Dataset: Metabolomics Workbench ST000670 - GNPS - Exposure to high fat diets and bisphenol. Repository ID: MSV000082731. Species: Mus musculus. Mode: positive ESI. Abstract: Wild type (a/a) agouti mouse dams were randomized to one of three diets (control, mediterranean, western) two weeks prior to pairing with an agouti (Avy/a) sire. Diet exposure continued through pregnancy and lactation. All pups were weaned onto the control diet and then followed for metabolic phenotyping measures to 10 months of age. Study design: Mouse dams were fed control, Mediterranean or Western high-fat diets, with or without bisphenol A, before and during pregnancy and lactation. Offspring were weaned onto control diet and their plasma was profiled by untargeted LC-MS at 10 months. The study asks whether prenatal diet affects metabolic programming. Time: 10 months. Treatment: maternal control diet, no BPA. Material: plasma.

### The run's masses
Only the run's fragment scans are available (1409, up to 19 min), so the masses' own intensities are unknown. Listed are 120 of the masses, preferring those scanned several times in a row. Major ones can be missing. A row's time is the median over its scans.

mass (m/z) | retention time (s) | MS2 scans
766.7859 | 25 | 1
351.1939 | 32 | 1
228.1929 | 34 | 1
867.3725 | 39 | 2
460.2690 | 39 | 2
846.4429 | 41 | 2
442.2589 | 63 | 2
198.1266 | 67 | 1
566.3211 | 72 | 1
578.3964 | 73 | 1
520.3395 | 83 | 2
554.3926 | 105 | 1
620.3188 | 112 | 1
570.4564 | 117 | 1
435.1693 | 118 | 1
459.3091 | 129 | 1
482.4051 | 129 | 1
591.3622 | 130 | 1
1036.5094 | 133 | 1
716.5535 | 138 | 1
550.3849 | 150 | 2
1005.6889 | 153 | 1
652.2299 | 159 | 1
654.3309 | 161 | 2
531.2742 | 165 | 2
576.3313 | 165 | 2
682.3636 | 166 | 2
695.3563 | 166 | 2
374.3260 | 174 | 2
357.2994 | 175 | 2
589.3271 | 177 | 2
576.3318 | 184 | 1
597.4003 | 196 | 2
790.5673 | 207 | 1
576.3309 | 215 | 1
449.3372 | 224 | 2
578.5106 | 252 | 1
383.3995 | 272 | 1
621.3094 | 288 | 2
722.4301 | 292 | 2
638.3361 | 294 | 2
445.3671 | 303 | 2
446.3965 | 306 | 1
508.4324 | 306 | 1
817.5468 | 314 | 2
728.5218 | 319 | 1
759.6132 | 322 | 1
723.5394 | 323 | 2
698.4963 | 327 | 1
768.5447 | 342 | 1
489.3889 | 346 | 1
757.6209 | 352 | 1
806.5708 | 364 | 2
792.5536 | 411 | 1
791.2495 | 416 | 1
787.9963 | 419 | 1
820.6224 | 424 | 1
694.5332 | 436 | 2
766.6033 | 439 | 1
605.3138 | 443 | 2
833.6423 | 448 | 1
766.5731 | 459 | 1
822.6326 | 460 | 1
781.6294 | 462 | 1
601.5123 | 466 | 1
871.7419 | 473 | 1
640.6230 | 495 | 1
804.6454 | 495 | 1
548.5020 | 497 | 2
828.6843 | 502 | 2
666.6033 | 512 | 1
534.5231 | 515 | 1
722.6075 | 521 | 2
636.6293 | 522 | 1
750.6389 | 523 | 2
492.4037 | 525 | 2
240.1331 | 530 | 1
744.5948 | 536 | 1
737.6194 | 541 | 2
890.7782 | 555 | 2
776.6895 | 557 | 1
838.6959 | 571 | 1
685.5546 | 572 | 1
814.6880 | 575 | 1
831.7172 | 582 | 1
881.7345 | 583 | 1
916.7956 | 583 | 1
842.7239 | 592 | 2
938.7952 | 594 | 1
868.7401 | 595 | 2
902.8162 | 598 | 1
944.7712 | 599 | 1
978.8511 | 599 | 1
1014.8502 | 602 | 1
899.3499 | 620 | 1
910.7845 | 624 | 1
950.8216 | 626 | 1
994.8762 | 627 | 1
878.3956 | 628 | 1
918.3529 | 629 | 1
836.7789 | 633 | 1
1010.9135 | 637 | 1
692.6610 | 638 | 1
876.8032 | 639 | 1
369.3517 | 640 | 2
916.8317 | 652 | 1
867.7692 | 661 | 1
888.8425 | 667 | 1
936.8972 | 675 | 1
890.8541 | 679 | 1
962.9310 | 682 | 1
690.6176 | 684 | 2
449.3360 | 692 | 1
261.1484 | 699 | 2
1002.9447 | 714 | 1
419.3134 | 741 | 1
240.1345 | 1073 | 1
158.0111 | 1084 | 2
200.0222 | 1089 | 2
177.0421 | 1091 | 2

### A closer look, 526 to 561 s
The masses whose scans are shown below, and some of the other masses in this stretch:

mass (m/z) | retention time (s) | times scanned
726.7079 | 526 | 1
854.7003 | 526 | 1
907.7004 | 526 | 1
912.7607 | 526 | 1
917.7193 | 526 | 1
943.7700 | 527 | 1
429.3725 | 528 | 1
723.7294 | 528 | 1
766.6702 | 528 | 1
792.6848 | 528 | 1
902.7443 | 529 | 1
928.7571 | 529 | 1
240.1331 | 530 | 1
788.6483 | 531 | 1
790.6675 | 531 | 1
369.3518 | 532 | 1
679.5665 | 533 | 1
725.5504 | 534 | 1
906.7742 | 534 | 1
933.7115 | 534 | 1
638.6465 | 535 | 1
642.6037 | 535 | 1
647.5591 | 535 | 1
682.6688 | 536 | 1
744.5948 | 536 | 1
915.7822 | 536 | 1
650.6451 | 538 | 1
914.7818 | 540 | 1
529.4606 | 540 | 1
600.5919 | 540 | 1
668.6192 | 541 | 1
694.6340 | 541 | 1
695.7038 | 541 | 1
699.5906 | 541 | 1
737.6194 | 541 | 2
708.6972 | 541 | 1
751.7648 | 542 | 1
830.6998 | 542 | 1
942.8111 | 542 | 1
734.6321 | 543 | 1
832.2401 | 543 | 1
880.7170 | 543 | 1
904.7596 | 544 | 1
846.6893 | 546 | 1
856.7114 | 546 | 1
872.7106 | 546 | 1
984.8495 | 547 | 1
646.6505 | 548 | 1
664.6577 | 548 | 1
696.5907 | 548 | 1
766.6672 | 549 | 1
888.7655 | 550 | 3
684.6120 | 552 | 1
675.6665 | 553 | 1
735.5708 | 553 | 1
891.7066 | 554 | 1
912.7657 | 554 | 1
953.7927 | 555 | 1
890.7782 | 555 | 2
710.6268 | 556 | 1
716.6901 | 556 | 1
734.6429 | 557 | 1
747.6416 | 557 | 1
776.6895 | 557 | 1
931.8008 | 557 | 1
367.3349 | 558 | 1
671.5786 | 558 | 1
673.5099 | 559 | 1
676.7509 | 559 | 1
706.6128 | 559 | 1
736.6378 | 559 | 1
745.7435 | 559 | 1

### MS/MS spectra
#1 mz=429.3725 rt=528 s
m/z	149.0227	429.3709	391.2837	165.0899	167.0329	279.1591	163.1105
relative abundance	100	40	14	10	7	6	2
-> Ion formula C29H49O2+; adduct and structure open. A better scan would help confirm this. Much of the strong signal is not assigned to this ion.

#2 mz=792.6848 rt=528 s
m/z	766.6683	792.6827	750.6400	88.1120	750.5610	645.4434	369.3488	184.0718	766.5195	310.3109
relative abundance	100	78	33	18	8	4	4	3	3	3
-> Losses from the precursor: C3H6 to 750.6400. Fragments with one fitting formula: 88.1120 C5H14N+. No confident formula. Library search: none.

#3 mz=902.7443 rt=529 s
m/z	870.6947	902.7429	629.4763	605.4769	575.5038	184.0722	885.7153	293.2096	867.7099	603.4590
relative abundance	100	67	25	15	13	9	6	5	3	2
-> Best ion formula, uncertain: C55H100NO8+. A better scan would help confirm this. (p = 0.76).
Fragment ions: 902.7429 = C55H100NO8+ (precursor); 885.7153 = C55H97O8+; 870.6947 = C54H94O8+•; 629.4763 = C39H65O6+; 605.4769 = C37H65O6+; 575.5038 = C37H67O4+; 293.2096 = C18H29O3+

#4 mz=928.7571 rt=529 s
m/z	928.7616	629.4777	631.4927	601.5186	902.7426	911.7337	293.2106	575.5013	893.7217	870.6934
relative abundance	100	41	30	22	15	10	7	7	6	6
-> Ion formula C57H102NO8+; adduct and structure open. (p = 0.94). Class: Glycerolipids.
Fragment ions: 928.7616 = C57H102NO8+ (precursor); 911.7337 = C57H99O8+; 902.7426 = C55H100NO8+; 893.7217 = C57H97O7+; 870.6934 = C54H94O8+•; 631.4927 = C39H67O6+; 629.4777 = C39H65O6+; 601.5186 = C39H69O4+; 575.5013 = C37H67O4+; 293.2106 = C18H29O3+

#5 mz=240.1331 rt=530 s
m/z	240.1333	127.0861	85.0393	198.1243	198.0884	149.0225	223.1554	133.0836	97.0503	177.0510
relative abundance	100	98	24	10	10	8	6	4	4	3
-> Best ion formula, uncertain: C11H18N3O3+. (p = 0.59).
Fragment ions: 240.1333 = C11H18N3O3+ (precursor); 127.0861 = C6H11N2O+; 85.0393 = C3H5N2O+

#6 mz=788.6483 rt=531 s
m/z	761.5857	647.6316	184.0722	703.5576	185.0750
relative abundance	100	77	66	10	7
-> Best ion formula, uncertain: C45H91NO7P+. (p = 0.85). Class: Glycerophospholipids.
Fragment ions: 703.5576 = C40H80O7P+; 647.6316 = C43H83O3+; 184.0722 = C5H15NO4P+

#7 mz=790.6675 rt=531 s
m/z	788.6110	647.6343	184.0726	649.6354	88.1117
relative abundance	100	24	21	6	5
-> Best ion formula, uncertain: C45H93NO7P+.

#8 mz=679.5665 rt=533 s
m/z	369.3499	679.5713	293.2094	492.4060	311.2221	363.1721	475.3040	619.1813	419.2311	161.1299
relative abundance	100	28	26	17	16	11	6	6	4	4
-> Best ion formula, uncertain: C45H75O4+. Another ion of the same compound would help confirm this. (p = 0.65).
Fragment ions: 679.5713 = C45H75O4+ (precursor); 369.3499 = C27H45+; 311.2221 = C18H31O4+; 293.2094 = C18H29O3+

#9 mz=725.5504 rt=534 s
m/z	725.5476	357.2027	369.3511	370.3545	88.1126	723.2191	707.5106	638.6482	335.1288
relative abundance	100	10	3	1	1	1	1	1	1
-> [M+Na]+ of C47H74O4; best candidate, uncertain: CCCCCC(O)C=CC1C(=O)C=CC1CC=CCCCC(=O)OC1CCC2(C)C(=CCC3C2CCC2(C)C(C(C)CCCC(C)C)CCC32)C1. (p = 0.69).
Fragment ions: 725.5476 = C47H74NaO4+ (precursor); 369.3511 = C27H45+
Possible structures for C47H74O4 [M+Na]+ (probability): CCCCCC(O)C=CC1C(=O)C=CC1CC=CCCCC(=O)OC1CCC2(C)C(=CCC3C2CCC2(C)C(C(C)CCCC(C)C)CCC32)C1: 69%; not listed: 31%

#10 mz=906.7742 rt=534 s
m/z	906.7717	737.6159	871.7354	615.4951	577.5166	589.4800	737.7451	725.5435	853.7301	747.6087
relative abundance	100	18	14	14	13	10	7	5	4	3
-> Best ion formula, uncertain: C55H104NO8+. (p = 0.82).
Fragment ions: 906.7717 = C55H104NO8+ (precursor); 871.7354 = C55H99O7+; 853.7301 = C55H97O6+; 747.6087 = C46H83O7+; 737.6159 = C44H83NO7+•; 589.4800 = C37H65O5+; 577.5166 = C37H69O4+

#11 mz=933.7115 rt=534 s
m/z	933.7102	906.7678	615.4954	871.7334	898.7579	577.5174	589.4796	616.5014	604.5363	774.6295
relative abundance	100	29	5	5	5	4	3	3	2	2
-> Best ion formula, uncertain: C57H98NaO8+. Another ion of the same compound would help confirm this.

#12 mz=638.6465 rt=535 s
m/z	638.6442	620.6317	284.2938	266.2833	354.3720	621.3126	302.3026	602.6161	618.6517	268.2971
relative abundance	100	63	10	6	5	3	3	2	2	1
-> Probably Cer 41:0;O2, C41H83NO3, as [M+H]+. (p = 0.82).
Fragment ions: 638.6442 = C41H84NO3+ (precursor); 620.6317 = C41H82NO2+; 354.3720 = C23H48NO+; 284.2938 = C18H38NO+; 266.2833 = C18H36N+

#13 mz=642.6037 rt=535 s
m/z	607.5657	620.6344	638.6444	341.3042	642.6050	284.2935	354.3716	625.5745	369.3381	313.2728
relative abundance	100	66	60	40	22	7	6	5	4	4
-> DG 18:0_18:0, C39H76O5, [M+NH4]+; diacylglycerol by its class-specific fragments.
Fragment ions: 642.6050 = C39H80NO5+ (precursor); 625.5745 = C39H77O5+; 607.5657 = C39H75O4+; 369.3381 = C23H45O3+; 354.3716 = C23H48NO+; 341.3042 = C21H41O3+; 313.2728 = C19H37O3+; 284.2935 = C18H38NO+

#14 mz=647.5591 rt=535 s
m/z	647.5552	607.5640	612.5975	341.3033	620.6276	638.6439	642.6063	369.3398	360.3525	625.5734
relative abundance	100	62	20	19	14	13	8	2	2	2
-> Elutes with scan 13, and the two masses fit one molecule, C39H76O5, as [M+NH4]+ there and [M+Na]+ here. The ion is then C39H76NaO5+.
Fragment ions: 647.5552 = C39H76NaO5+ (precursor); 341.3033 = C21H41O3+

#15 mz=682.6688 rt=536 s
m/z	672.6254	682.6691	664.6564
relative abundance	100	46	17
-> Ion formula C43H88NO4+; adduct and structure open. Much of the strong signal is not assigned to this ion.

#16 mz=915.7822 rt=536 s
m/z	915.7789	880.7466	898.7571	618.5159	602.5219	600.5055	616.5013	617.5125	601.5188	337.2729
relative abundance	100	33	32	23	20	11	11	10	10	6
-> Best ion formula, uncertain: C57H104NO7+.

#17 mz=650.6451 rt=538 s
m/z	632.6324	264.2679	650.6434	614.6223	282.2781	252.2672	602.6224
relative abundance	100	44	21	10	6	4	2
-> ceramide; Cer 18:1;O2/24:0; C42H83NO3; [M+H]+.
Fragment ions: 650.6434 = C42H84NO3+ (precursor); 632.6324 = C42H82NO2+; 614.6223 = C42H80NO+; 282.2781 = C18H36NO+; 264.2679 = C18H34N+

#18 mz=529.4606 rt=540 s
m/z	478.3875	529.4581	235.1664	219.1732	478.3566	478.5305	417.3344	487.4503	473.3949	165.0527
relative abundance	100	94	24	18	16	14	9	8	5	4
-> Best ion formula, uncertain: C35H61O3+. A better scan would help confirm this. Much of the strong signal is not assigned to this ion.

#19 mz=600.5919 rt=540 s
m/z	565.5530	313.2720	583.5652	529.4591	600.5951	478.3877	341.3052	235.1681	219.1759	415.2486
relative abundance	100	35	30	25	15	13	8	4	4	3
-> Ion C37H78NO4+, likely [M+NH4]+ of C37H74O4; structure open. (p = 0.99). Class: Glycerolipids.
Fragment ions: 600.5951 = C37H78NO4+ (precursor); 583.5652 = C37H75O4+; 565.5530 = C37H73O3+; 313.2720 = C19H37O3+

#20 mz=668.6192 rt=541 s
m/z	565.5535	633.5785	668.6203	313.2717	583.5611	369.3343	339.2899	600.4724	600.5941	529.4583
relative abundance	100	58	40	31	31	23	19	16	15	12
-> Level 3: DG 38:1 | C41H78O5 | [M+NH4]+. Only the total of carbons and double bonds is known.
Fragment ions: 668.6203 = C41H82NO5+ (precursor); 633.5785 = C41H77O4+; 600.5941 = C37H78NO4+; 583.5611 = C37H75O4+; 565.5535 = C37H73O3+; 369.3343 = C23H45O3+; 339.2899 = C21H39O3+; 313.2717 = C19H37O3+

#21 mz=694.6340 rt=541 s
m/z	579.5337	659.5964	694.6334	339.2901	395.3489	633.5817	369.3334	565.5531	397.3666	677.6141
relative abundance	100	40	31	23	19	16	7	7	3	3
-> DG 18:1_22:1, C43H80O5, [M+NH4]+; diacylglycerol by its class-specific fragments. Double-bond positions are not determined.
Fragment ions: 694.6334 = C43H84NO5+ (precursor); 659.5964 = C43H79O4+; 633.5817 = C41H77O4+; 579.5337 = C37H71O4+; 565.5531 = C37H73O3+; 395.3489 = C25H47O3+; 369.3334 = C23H45O3+; 339.2901 = C21H39O3+

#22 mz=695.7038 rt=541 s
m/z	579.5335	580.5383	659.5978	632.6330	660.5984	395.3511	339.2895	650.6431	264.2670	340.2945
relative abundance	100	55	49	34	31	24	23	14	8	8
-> Best ion formula, uncertain: C44H91N2O3+. Much of the strong signal is not assigned to this ion.

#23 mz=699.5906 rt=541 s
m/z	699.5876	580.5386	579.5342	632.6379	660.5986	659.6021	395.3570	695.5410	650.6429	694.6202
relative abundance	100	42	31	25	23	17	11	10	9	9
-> Appears at about the same time as scan 21, and the two masses fit one molecule, C43H80O5, as [M+NH4]+ there and [M+Na]+ here. So this ion is probably C43H80NaO5+.

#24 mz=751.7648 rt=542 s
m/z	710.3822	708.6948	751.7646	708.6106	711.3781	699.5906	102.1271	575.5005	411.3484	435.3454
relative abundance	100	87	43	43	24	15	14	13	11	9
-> Fragments with one fitting formula: 102.1271 C6H16N+. No confident formula. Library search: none.

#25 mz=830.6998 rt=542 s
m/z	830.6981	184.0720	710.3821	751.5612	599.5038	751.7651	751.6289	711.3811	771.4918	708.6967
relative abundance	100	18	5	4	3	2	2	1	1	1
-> Level 3: PC O-40:1 | C48H96NO7P | [M+H]+. Only the total of carbons and double bonds is known.
Fragment ions: 830.6981 = C48H97NO7P+ (precursor); 184.0720 = C5H15NO4P+

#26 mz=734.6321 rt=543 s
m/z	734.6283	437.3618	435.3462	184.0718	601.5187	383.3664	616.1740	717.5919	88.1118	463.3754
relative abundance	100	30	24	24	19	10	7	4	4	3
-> Formula only (level 4): ion C45H84NO6+; adduct uncertain.
Fragment ions: 734.6283 = C45H84NO6+ (precursor); 601.5187 = C39H69O4+; 463.3754 = C29H51O4+; 437.3618 = C27H49O4+; 435.3462 = C27H47O4+; 383.3664 = C28H47+; 88.1118 = C5H14N+

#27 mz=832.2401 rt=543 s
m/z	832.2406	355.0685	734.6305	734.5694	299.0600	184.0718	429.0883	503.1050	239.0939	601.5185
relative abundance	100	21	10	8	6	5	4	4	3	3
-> Likely siloxane background ion. (p = 0.95)

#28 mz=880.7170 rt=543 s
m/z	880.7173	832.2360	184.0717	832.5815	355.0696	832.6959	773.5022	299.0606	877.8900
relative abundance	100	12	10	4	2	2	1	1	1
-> Level 3: PC O-44:4 | C52H98NO7P | [M+H]+.
Fragment ions: 880.7173 = C52H99NO7P+ (precursor); 184.0717 = C5H15NO4P+

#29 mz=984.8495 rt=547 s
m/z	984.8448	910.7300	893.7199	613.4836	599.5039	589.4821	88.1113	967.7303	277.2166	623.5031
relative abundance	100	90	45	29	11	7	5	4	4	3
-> Best ion formula, uncertain: C57H115N3O7P+. Another ion of the same compound would help confirm this.

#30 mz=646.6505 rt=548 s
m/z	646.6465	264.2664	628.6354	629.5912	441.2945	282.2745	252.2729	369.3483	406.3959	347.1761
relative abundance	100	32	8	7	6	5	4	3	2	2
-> Best ion formula, uncertain: C43H84NO2+. Another ion of the same compound would help confirm this. (p = 0.73).
Fragment ions: 646.6465 = C43H84NO2+ (precursor); 628.6354 = C43H82NO+; 264.2664 = C18H34N+

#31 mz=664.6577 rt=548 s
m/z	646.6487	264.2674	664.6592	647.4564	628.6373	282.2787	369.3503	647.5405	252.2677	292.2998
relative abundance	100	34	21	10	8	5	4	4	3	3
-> Fragments are those of a ceramide. Mass fits Cer 18:1;O2/25:0, C43H85NO3, as [M+H]+. Double-bond positions are not determined.
Fragment ions: 664.6592 = C43H86NO3+ (precursor); 646.6487 = C43H84NO2+; 628.6373 = C43H82NO+; 282.2787 = C18H36NO+; 264.2674 = C18H34N+

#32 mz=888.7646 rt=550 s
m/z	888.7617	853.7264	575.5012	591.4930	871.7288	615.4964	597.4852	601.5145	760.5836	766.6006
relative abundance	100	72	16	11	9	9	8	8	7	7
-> Ion C55H102NO7+, likely [M+NH4]+ of C55H98O7; structure open. (p = 0.97). Class: Glycerolipids.
Fragment ions: 888.7617 = C55H102NO7+ (precursor); 853.7264 = C55H97O6+; 615.4964 = C39H67O5+; 601.5145 = C39H69O4+; 591.4930 = C37H67O5+; 575.5012 = C37H67O4+

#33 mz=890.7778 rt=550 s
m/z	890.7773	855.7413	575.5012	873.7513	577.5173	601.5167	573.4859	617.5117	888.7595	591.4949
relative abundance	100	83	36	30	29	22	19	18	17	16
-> Best ion formula, uncertain: C55H104NO7+.
Fragment ions: 890.7773 = C55H104NO7+ (precursor); 873.7513 = C55H101O7+; 855.7413 = C55H99O6+; 617.5117 = C39H69O5+; 601.5167 = C39H69O4+; 591.4949 = C37H67O5+; 577.5173 = C37H69O4+; 575.5012 = C37H67O4+; 573.4859 = C37H65O4+

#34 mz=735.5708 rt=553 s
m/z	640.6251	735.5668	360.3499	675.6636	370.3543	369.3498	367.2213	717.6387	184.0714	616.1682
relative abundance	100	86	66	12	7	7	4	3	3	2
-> Best ion formula, uncertain: C49H76NaO3+. Another ion of the same compound would help confirm this. Much of the strong signal is not assigned to this ion.

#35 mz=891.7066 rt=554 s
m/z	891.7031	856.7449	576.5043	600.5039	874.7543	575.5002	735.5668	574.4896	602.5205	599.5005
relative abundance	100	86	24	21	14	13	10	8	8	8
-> Ion formula C55H96NaO7+; adduct and structure open. Another ion of the same compound would help confirm this.

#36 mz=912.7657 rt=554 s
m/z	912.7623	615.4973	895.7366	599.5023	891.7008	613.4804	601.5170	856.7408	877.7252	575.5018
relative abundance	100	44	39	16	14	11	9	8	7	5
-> Best ion formula, uncertain: C57H102NO7+.
Fragment ions: 912.7623 = C57H102NO7+ (precursor); 895.7366 = C57H99O7+; 877.7252 = C57H97O6+; 856.7408 = C54H98NO6+; 615.4973 = C39H67O5+; 613.4804 = C39H65O5+; 601.5170 = C39H69O4+; 599.5023 = C39H67O4+; 575.5018 = C37H67O4+

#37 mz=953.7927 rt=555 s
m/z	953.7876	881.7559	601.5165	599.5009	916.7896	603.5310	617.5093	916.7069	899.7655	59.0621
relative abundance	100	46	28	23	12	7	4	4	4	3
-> Best ion formula, uncertain: C59H105N2O7+. Another ion of the same compound would help confirm this. (p = 0.72).
Fragment ions: 953.7876 = C59H105N2O7+ (precursor); 899.7655 = C57H103O7+; 881.7559 = C57H101O6+

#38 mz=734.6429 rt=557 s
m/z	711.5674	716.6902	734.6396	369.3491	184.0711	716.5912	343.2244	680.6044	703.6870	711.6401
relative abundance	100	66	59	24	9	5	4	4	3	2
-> Best ion formula, uncertain: C49H84NO3+. A better scan would help confirm this. Much of the strong signal is not assigned to this ion.

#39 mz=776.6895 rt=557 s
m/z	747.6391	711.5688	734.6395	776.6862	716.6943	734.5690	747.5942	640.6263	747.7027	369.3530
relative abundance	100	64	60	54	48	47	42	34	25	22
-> Losses from the precursor: C3H6 to 734.6395. No confident formula. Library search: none.

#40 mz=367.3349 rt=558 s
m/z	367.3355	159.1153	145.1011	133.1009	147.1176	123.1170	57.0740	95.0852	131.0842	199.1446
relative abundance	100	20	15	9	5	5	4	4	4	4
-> Ion formula C27H43+; adduct and structure open. (p = 0.97). Class: Steroids and steroid derivatives. May be an in-source fragment.
Fragment ions: 367.3355 = C27H43+ (precursor); 159.1153 = C12H15+; 147.1176 = C11H15+; 145.1011 = C11H13+; 133.1009 = C10H13+; 131.0842 = C10H11+; 123.1170 = C9H15+; 95.0852 = C7H11+

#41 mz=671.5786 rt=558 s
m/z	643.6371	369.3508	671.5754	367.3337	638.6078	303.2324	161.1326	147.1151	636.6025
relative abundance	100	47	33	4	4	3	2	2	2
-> Ion formula C47H75O2+; adduct and structure open. Much of the strong signal is not assigned to this ion.

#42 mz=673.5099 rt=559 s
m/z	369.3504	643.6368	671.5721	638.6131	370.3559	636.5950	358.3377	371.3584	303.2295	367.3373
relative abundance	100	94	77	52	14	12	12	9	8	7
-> Likely inorganic or metal-containing ion. A better scan would help confirm this. (p = 0.78)

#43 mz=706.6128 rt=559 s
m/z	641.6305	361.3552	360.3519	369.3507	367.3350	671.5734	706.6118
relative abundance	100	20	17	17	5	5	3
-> Ion formula C47H80NO3+; adduct and structure open. Much of the strong signal is not assigned to this ion.

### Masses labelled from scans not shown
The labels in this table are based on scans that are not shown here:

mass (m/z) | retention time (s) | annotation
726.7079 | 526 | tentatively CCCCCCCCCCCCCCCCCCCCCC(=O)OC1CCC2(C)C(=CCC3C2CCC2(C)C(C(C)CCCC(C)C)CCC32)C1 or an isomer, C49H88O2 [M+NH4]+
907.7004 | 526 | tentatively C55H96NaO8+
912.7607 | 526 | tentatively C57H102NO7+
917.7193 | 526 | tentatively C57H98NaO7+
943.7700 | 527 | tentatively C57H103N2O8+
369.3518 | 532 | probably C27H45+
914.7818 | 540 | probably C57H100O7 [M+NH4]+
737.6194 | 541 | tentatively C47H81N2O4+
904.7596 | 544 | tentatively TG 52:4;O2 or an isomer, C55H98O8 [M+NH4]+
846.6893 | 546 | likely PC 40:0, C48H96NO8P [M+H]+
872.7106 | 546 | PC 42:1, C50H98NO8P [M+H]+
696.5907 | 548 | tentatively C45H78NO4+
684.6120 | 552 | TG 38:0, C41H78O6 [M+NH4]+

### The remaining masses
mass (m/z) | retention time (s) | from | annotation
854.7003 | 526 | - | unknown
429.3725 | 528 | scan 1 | probably C29H49O2+ (the spectrum may be mixed)
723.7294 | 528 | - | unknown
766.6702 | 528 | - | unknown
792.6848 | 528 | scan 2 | unknown
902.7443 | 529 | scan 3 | tentatively C55H100NO8+
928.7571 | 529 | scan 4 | C57H102NO8+
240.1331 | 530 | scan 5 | tentatively C11H18N3O3+
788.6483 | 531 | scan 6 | tentatively C45H91NO7P+
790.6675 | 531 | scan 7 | tentatively C45H93NO7P+
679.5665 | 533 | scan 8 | tentatively C45H75O4+
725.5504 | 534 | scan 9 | tentatively CCCCCC(O)C=CC1C(=O)C=CC1CC=CCCCC(=O)OC1CCC2(C)C(=CCC3C2CCC2(C)C(C(C)CCCC(C)C)CCC32)C1, C47H74O4 [M+Na]+
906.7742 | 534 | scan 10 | tentatively C55H104NO8+
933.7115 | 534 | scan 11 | tentatively C57H98NaO8+
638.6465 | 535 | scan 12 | likely Cer 41:0;O2, C41H83NO3 [M+H]+
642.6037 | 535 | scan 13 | DG 18:0_18:0, C39H76O5 [M+NH4]+
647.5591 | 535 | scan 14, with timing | probably [M+Na]+ of the molecule that gives 642.6037 (DG 18:0_18:0)
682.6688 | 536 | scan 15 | probably C43H88NO4+ (the spectrum may be mixed)
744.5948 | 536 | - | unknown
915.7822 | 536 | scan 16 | perhaps an isotope peak of C57H104NO7+
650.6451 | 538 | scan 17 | Cer 18:1;O2/24:0, C42H83NO3 [M+H]+
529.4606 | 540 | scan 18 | tentatively C35H61O3+ (the spectrum may be mixed)
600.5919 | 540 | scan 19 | probably C37H74O4 [M+NH4]+
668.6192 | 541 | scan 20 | DG 38:1, C41H78O5 [M+NH4]+
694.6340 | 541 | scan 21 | DG 18:1_22:1, C43H80O5 [M+NH4]+
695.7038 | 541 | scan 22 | tentatively C44H91N2O3+ (the spectrum may be mixed)
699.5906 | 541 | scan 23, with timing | probably [M+Na]+ of the molecule that gives 694.6340 (DG 18:1_22:1)
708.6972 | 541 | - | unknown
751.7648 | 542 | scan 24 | unknown
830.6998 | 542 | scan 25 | PC O-40:1, C48H96NO7P [M+H]+
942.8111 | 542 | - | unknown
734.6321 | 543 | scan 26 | C45H84NO6+
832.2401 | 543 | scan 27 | probably a siloxane background ion
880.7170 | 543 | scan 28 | PC O-44:4, C52H98NO7P [M+H]+
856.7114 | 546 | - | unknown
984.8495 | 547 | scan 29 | tentatively C57H115N3O7P+
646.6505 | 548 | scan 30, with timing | probably [M+H-H2O]+ of the molecule that gives 664.6577 (Cer 18:1;O2/25:0)
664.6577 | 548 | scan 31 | Cer 18:1;O2/25:0, C43H85NO3 [M+H]+
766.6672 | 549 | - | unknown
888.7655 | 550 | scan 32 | probably C55H98O7 [M+NH4]+
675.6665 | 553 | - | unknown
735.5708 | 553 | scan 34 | tentatively C49H76NaO3+ (the spectrum may be mixed)
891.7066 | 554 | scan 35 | probably C55H96NaO7+
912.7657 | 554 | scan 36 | tentatively C57H102NO7+
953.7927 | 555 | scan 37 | tentatively C59H105N2O7+
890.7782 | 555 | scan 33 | tentatively C55H104NO7+
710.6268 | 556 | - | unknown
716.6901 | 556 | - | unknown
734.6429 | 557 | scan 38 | tentatively C49H84NO3+ (the spectrum may be mixed)
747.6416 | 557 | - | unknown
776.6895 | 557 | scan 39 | unknown
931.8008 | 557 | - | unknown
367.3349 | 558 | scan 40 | C27H43+
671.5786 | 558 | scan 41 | probably C47H75O2+ (the spectrum may be mixed)
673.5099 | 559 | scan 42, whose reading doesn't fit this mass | unknown
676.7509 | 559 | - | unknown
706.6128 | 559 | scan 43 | probably C47H80NO3+ (the spectrum may be mixed)
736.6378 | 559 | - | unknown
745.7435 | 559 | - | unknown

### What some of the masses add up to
- At 535 s, 2 masses probably come from one molecule, DG 18:0_18:0 (C39H76O5): 642.6037 [M+NH4]+ and 647.5591 [M+Na]+.
- At 541 s, 2 masses probably come from one molecule, DG 18:1_22:1 (C43H80O5): 694.6340 [M+NH4]+ and 699.5906 [M+Na]+.
- At 548 s, 2 masses probably come from one molecule, Cer 18:1;O2/25:0 (C43H85NO3): 664.6577 [M+H]+ and 646.6505 [M+H-H2O]+.